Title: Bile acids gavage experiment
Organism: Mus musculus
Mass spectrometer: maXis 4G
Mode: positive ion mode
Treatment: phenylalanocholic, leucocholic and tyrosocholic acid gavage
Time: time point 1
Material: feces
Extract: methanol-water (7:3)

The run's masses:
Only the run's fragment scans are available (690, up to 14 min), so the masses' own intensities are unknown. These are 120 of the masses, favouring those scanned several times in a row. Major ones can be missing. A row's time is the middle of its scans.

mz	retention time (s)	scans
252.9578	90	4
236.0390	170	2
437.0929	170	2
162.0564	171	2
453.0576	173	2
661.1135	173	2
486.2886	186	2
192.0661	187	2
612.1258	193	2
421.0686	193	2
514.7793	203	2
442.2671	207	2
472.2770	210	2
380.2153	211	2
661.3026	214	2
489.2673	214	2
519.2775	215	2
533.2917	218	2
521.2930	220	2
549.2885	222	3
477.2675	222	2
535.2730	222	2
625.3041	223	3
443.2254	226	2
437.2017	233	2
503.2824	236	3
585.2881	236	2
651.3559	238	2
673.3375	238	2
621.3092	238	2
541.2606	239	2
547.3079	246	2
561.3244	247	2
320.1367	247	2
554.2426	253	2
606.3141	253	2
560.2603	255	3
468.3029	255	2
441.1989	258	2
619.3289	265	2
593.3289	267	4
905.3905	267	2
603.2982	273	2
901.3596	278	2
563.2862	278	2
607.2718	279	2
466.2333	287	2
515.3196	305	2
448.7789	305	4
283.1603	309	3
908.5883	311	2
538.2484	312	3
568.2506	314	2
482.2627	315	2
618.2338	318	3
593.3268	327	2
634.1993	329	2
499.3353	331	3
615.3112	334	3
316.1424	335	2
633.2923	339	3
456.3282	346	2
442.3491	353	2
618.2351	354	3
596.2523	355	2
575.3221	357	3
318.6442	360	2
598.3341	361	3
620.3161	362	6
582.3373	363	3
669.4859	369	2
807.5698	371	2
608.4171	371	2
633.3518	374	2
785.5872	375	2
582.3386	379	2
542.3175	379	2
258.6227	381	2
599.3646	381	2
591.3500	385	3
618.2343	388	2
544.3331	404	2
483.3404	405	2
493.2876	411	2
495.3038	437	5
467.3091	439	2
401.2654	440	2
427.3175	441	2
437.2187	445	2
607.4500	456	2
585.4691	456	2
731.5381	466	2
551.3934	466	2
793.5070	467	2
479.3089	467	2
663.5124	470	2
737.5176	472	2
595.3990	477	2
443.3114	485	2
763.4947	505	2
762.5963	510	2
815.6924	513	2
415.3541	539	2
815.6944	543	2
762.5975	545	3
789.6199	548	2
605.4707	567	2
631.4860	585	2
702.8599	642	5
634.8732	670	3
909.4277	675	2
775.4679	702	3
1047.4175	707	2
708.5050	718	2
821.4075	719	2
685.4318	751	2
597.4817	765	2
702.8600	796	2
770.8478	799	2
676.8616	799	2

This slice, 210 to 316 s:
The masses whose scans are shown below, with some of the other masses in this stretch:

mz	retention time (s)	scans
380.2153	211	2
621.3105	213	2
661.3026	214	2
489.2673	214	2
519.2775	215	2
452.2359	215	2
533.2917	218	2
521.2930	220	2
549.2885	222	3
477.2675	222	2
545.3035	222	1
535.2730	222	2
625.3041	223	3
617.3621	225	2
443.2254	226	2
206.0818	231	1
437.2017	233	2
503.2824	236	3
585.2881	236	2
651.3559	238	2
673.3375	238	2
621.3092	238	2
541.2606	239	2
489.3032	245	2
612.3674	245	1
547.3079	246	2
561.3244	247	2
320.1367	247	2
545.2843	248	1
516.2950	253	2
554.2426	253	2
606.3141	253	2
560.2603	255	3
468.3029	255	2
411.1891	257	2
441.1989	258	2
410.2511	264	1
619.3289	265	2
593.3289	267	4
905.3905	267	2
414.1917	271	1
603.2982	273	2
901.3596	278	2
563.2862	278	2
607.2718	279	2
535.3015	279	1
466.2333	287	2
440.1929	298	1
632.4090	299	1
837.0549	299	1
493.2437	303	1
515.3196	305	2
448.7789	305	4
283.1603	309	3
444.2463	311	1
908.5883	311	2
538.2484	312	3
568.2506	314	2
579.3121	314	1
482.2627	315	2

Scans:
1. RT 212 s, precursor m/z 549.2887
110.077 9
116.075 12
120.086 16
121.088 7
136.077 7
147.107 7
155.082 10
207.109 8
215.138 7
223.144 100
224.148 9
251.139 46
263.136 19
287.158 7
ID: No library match. Formula: undetermined. By mass alone: 136.077 C8H10NO+.

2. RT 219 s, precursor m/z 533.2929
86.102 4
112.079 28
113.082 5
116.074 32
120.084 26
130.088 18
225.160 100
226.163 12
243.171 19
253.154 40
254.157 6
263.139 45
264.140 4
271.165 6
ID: Ion C27H41N4O7+, likely [M+H]+ of C27H40N4O7; structure open.
Peak assignments: m/z 225.160 C12H21N2O2+; m/z 243.171 C12H23N2O3+; m/z 253.154 C13H21N2O3+; m/z 263.139 C14H19N2O3+; m/z 271.165 C13H23N2O4+

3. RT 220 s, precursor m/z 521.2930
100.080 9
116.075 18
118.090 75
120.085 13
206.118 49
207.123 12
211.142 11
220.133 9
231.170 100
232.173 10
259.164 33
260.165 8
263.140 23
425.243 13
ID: Ion C26H41N4O7+, likely [M+H]+ of C26H40N4O7; structure open. A better scan would help confirm this.
Peak assignments: m/z 206.118 C12H16NO2+; m/z 211.142 C6H19N4O4+; m/z 220.133 C13H18NO2+; m/z 231.170 C11H23N2O3+; m/z 259.164 C12H23N2O4+; m/z 263.140 C14H19N2O3+

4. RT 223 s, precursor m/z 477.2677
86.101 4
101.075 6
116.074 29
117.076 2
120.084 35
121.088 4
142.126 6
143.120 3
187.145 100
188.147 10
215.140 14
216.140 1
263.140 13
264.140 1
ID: Ion C24H37N4O6+, likely [M+H]+ of C24H36N4O6; structure open. Class: Polypeptides.
Peak assignments: m/z 187.145 C9H19N2O2+; m/z 215.140 C10H19N2O3+; m/z 263.140 C14H19N2O3+
Structure candidates for C24H36N4O6 [M+H]+, most likely first: CCC(C)C(NC(=O)C(N)C(C)O)C(=O)NC(Cc1ccccc1)C(=O)N1CCCC1C(=O)O (in silico) 0.13; CC(C)CC(NC(=O)C(N)C(C)O)C(=O)NC(Cc1ccccc1)C(=O)N1CCCC1C(=O)O (in silico) 0.08; something else 0.79

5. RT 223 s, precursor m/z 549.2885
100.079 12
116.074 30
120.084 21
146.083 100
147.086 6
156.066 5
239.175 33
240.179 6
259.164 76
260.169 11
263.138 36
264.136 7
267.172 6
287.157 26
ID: Best ion formula, uncertain: C27H41N4O8+.
Peak assignments: m/z 146.083 C9H10N2+•; m/z 156.066 C7H10NO3+; m/z 239.175 C13H23N2O2+; m/z 259.164 C12H23N2O4+; m/z 263.138 C14H19N2O3+; m/z 267.172 C14H23N2O3+; m/z 287.157 C8H23N4O7+

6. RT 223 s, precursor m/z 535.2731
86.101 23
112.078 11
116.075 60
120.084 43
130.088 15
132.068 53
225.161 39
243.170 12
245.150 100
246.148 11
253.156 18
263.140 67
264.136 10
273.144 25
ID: Ion C26H39N4O8+, likely [M+H]+ of C26H38N4O8; structure open. Class: Polypeptides.
Peak assignments: m/z 132.068 C8H8N2+•; m/z 225.161 C12H21N2O2+; m/z 243.170 C12H23N2O3+; m/z 245.150 C11H21N2O4+; m/z 253.156 C13H21N2O3+; m/z 263.140 C14H19N2O3+; m/z 273.144 C12H21N2O5+

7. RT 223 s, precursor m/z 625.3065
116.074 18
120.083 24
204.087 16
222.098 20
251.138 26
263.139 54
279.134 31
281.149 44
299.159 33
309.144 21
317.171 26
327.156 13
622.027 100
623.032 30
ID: Ion C29H45N4O11+, likely [M+H]+ of C29H44N4O11; structure open.
Peak assignments: m/z 204.087 C8H14NO5+; m/z 222.098 C8H16NO6+; m/z 251.138 C13H19N2O3+; m/z 263.139 C14H19N2O3+; m/z 279.134 C14H19N2O4+; m/z 281.149 C14H21N2O4+; m/z 309.144 C15H21N2O5+; m/z 317.171 C14H25N2O6+; m/z 327.156 C15H23N2O6+
Structure candidates for C29H44N4O11 [M+H]+, most likely first: CC(C)CC(NC(=O)C(CO)NCC(=O)C(O)C(O)C(O)CO)C(=O)NC(Cc1ccccc1)C(=O)N1CCCC1C(=O)O (in silico) 0.08; CCC(C)C(NC(=O)C(CO)NCC(=O)C(O)C(O)C(O)CO)C(=O)NC(Cc1ccccc1)C(=O)N1CCCC1C(=O)O (in silico) 0.06; something else 0.86

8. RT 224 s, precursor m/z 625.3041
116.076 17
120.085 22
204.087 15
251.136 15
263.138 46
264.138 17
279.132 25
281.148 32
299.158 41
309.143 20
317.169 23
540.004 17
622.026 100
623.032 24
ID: Ion C29H45N4O11+, likely [M+H]+ of C29H44N4O11; structure open.
Peak assignments: m/z 204.087 C8H14NO5+; m/z 251.136 C8H19N4O5+; m/z 263.138 C14H19N2O3+; m/z 279.132 C9H19N4O6+; m/z 281.148 C14H21N2O4+
Structure candidates for C29H44N4O11 [M+H]+, most likely first: CC(C)CC(NC(=O)C(CO)NCC(=O)C(O)C(O)C(O)CO)C(=O)NC(Cc1ccccc1)C(=O)N1CCCC1C(=O)O (in silico) 0.08; CCC(C)C(NC(=O)C(CO)NCC(=O)C(O)C(O)C(O)CO)C(=O)NC(Cc1ccccc1)C(=O)N1CCCC1C(=O)O (in silico) 0.06; something else 0.86

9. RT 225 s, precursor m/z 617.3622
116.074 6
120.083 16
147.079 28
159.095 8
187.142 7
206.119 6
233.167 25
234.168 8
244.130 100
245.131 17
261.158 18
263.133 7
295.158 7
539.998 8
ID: Ion C31H49N6O7+, likely [M+H]+ of C31H48N6O7; structure open. Class: Polypeptides. A better scan would help confirm this.
Peak assignments: m/z 147.079 C8H9N3+•; m/z 206.119 C12H16NO2+; m/z 244.130 C10H18N3O4+

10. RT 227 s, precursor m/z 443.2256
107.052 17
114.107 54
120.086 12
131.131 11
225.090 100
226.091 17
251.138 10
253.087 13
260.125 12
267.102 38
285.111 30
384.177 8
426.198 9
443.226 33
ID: Ion C23H31N4O5+, likely [M+H]+ of C23H30N4O5; structure open.
Peak assignments: m/z 251.138 C13H19N2O3+ (C10H12N2O2 lost); m/z 253.087 C16H13O3+ (C7H18N4O2 lost); m/z 260.125 C10H18N3O5+ (C13H13N lost); m/z 267.102 C17H15O3+ (C6H16N4O2 lost); m/z 443.226 C23H31N4O5+ precursor

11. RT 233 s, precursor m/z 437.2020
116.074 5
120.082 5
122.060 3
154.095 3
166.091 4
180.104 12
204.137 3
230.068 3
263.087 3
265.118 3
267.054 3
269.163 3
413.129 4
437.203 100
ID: Composition C23H30N2NaO5+; not identified further. This ion alone may not settle the call.

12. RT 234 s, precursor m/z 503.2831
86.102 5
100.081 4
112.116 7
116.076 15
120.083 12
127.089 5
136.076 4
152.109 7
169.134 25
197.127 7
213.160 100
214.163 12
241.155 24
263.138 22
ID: Composition C26H39N4O6+; not identified further.
Peak assignments: m/z 136.076 C8H10NO+; m/z 152.109 C9H14NO+; m/z 169.134 C9H17N2O+; m/z 197.127 C10H17N2O2+; m/z 213.160 C11H21N2O2+; m/z 241.155 C12H21N2O3+; m/z 263.138 C14H19N2O3+

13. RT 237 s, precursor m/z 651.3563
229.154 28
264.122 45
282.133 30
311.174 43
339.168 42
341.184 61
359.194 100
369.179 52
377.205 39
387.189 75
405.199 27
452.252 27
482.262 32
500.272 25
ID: Ion C32H51N4O10+, likely [M+H]+ of C32H50N4O10; structure open. Class: Carboxylic acids and derivatives.
Peak assignments: m/z 229.154 C11H21N2O3+; m/z 264.122 C14H18NO4+; m/z 405.199 C16H29N4O8+
Structure candidates for C32H50N4O10 [M+H]+, most likely first: CC(C)CC(NC(=O)C(Cc1ccccc1)NCC(=O)C(O)C(O)C(O)CO)C(=O)NC(CC(C)C)C(=O)N1CCCC1C(=O)O (in silico) 0.18; something else 0.82

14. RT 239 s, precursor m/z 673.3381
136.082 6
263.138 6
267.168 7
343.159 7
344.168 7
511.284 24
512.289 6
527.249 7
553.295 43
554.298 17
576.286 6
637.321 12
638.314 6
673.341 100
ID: Comes out with scan 13, and together they fit one molecule, C32H50N4O10, as [M+H]+ there and [M+Na]+ here. The ion is then C32H50N4NaO10+.
Peak assignments: m/z 511.284 C29H39N2O6+; m/z 553.295 C31H41N2O7+; m/z 576.286 C27H43N3NaO9+ (C5H7NO lost); m/z 673.341 C32H50N4NaO10+ precursor

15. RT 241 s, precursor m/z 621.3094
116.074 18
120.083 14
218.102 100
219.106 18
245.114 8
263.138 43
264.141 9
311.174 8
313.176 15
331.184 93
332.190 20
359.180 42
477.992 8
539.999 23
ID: Ion C30H45N4O10+, likely [M+H]+ of C30H44N4O10; structure open.
Peak assignments: m/z 218.102 C9H16NO5+; m/z 245.114 C10H17N2O5+; m/z 263.138 C14H19N2O3+; m/z 313.176 C15H25N2O5+; m/z 331.184 C10H27N4O8+

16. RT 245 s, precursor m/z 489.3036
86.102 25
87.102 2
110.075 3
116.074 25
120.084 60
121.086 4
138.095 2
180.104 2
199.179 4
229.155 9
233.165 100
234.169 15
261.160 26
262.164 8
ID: Composition C26H41N4O5+; not identified further. Class: Polypeptides.
Peak assignments: m/z 229.155 C11H21N2O3+; m/z 233.165 C14H21N2O+; m/z 261.160 C15H21N2O2+

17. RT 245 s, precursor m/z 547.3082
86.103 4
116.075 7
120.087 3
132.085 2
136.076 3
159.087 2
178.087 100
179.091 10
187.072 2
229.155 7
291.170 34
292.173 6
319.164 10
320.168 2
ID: Ion C28H43N4O7+, likely [M+H]+ of C28H42N4O7; structure open.
Peak assignments: m/z 178.087 C10H12NO2+; m/z 229.155 C11H21N2O3+; m/z 291.170 C16H23N2O3+

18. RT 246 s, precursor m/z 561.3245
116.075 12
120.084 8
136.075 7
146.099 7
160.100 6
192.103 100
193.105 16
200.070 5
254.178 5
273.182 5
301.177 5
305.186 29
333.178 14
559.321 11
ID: Ion C29H45N4O7+, likely [M+H]+ of C29H44N4O7; structure open.
Peak assignments: m/z 136.075 C8H10NO+; m/z 192.103 C11H14NO2+; m/z 273.182 C13H25N2O4+; m/z 301.177 C14H25N2O5+; m/z 305.186 C17H25N2O3+; m/z 333.178 C13H25N4O6+

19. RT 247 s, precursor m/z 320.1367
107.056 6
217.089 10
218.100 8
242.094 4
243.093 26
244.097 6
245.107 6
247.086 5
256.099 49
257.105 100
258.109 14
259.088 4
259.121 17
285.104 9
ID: Ion C19H18N3O2+, likely [M+H]+ of C19H17N3O2; structure open.

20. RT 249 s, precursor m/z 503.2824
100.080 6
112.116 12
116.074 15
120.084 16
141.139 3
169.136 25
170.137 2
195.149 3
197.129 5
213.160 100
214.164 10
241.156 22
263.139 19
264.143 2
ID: Composition C26H39N4O6+; not identified further.
Peak assignments: m/z 197.129 C10H17N2O2+; m/z 213.160 C11H21N2O2+; m/z 241.156 C12H21N2O3+; m/z 263.139 C14H19N2O3+

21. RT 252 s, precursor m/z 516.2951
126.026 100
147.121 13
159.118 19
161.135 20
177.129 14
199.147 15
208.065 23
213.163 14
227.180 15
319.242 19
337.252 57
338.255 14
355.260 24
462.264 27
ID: Composition C26H46NO7S+; not identified further. Class: Steroids and steroid derivatives.
Peak assignments: m/z 147.121 C8H19S+; m/z 159.118 C12H15+; m/z 177.129 C12H17O+; m/z 199.147 C15H19+; m/z 208.065 C7H14NO4S+; m/z 213.163 C16H21+; m/z 227.180 C17H23+; m/z 319.242 C24H31+; m/z 337.252 C24H33O+

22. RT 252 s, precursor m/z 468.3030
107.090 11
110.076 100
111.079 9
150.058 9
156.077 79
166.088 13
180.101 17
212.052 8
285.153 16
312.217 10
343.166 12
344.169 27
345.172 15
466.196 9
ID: Best ion formula, uncertain: C24H42N3O6+. A better scan would help confirm this. Much of the strong signal is not assigned to this ion.

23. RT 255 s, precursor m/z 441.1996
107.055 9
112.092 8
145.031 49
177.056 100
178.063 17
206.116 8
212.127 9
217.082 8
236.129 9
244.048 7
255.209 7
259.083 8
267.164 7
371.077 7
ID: [M+H]+ of C24H28N2O6; probably Diferuloyl putrescine, COc1cc(C=CC(=O)NCCCCNC(=O)C=Cc2ccc(O)c(OC)c2)ccc1O or a near isomer.
Peak assignments: m/z 177.056 C13H7N+•; m/z 178.063 C10H10O3+•; m/z 212.127 C11H18NO3+; m/z 217.082 C8H13N2O5+; m/z 236.129 C13H18NO3+
Structure candidates for C24H28N2O6 [M+H]+, most likely first: Diferuloyl putrescine, COc1cc(C=CC(=O)NCCCCNC(=O)C=Cc2ccc(O)c(OC)c2)ccc1O 0.45; COc1cc(C=CC(=O)N(CCCCN)C(=O)C=Cc2ccc(O)c(OC)c2)ccc1O 0.03; something else 0.52

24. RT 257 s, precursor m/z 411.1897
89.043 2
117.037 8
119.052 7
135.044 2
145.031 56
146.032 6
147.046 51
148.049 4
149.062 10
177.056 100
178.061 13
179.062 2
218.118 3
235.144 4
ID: Composition C23H27N2O5+; not identified further. A better scan would help confirm this.

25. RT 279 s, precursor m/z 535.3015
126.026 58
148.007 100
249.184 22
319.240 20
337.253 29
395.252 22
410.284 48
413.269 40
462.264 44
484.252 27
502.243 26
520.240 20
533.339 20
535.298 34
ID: Best ion formula, uncertain: C25H47N2O8S+. A better scan would help confirm this.
Peak assignments: m/z 126.026 C5H6N2S+•; m/z 148.007 C4H6NO3S+; m/z 249.184 C16H25O2+; m/z 413.269 C18H41N2O6S+ (C7H6O2 lost); m/z 484.252 C25H40O7S+•
Structure candidates for C25H46N2O8S [M+H]+, most likely first: C[N+](C)(C)CC(CC(=O)[O-])OC(=O)CCCCCCCC=CCCCCCC(=O)NCCS(=O)(=O)O (in silico) 0.13; something else 0.87

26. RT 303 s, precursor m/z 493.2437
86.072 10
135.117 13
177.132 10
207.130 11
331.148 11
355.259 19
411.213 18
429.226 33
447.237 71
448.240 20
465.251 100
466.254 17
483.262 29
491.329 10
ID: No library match. Formula: undetermined. Precursor loses CO to 465.251. By mass alone: 135.117 C10H15+.

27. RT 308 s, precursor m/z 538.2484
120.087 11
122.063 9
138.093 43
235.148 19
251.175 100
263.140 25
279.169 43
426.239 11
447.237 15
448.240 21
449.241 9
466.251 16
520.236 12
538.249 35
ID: Level 4: C26H30F2N9O2+.
Peak assignments: m/z 138.093 C5H13FNO2+; m/z 447.237 C24H29N7O2+•; m/z 520.236 C26H28F2N9O+ (H2O lost); m/z 538.249 C26H30F2N9O2+ precursor

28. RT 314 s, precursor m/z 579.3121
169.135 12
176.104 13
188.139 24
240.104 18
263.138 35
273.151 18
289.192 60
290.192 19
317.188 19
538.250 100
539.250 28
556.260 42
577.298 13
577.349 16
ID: Ion C32H43N4O6+, likely [M+H]+ of C32H42N4O6; structure open. A better scan would help confirm this.
Peak assignments: m/z 188.139 C8H18N3O2+; m/z 240.104 C15H14NO2+; m/z 263.138 C14H19N2O3+; m/z 273.151 C20H19N+•; m/z 289.192 C17H25N2O2+; m/z 290.192 C21H24N+; m/z 317.188 C18H25N2O3+

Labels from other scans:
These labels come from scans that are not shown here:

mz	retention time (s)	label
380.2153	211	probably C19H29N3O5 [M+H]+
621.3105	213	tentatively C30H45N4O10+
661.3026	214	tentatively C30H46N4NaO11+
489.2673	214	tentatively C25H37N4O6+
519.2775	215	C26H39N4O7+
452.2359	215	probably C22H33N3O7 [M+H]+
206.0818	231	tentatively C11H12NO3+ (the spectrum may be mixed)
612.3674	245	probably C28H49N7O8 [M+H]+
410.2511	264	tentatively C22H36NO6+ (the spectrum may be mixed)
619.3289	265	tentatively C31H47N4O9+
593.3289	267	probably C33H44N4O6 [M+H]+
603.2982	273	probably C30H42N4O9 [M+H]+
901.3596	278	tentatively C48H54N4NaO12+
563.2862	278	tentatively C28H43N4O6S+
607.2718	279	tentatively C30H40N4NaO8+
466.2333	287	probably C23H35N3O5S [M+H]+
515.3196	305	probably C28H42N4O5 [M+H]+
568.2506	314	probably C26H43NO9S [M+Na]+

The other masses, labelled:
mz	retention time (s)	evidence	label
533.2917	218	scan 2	probably C27H40N4O7 [M+H]+
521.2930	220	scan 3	probably C26H40N4O7 [M+H]+
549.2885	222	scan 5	tentatively C27H41N4O8+
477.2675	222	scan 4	probably C24H36N4O6 [M+H]+
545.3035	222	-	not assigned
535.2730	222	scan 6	probably C26H38N4O8 [M+H]+
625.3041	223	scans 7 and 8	probably C29H44N4O11 [M+H]+
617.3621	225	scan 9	probably C31H48N6O7 [M+H]+
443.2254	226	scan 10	probably C23H30N4O5 [M+H]+
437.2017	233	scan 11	probably C23H30N2NaO5+
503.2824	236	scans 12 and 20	C26H39N4O6+
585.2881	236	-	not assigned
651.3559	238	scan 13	probably C32H50N4O10 [M+H]+
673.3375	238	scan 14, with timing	probably [M+Na]+ of the molecule that gives 651.3559 (C32H50N4O10)
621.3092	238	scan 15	probably C30H44N4O10 [M+H]+
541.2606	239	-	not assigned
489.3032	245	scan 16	C26H41N4O5+
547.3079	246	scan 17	probably C28H42N4O7 [M+H]+
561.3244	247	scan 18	probably C29H44N4O7 [M+H]+
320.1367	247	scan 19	probably C19H17N3O2 [M+H]+
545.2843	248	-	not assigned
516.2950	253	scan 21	C26H46NO7S+
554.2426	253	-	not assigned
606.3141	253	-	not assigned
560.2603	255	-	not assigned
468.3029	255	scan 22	tentatively C24H42N3O6+ (the spectrum may be mixed)
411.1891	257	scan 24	probably C23H27N2O5+
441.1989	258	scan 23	likely Diferuloyl putrescine or an isomer, C24H28N2O6 [M+H]+
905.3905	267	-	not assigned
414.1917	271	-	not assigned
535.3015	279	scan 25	tentatively C25H47N2O8S+
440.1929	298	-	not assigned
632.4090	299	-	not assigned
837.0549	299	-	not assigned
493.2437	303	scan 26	not assigned
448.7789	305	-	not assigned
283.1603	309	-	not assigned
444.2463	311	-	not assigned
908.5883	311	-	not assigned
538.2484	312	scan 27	C26H30F2N9O2+
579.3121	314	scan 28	probably C32H42N4O6 [M+H]+
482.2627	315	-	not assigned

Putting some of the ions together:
- At 238 s, 2 masses probably come from one molecule, C32H50N4O10: 651.3559 [M+H]+ and 673.3375 [M+Na]+.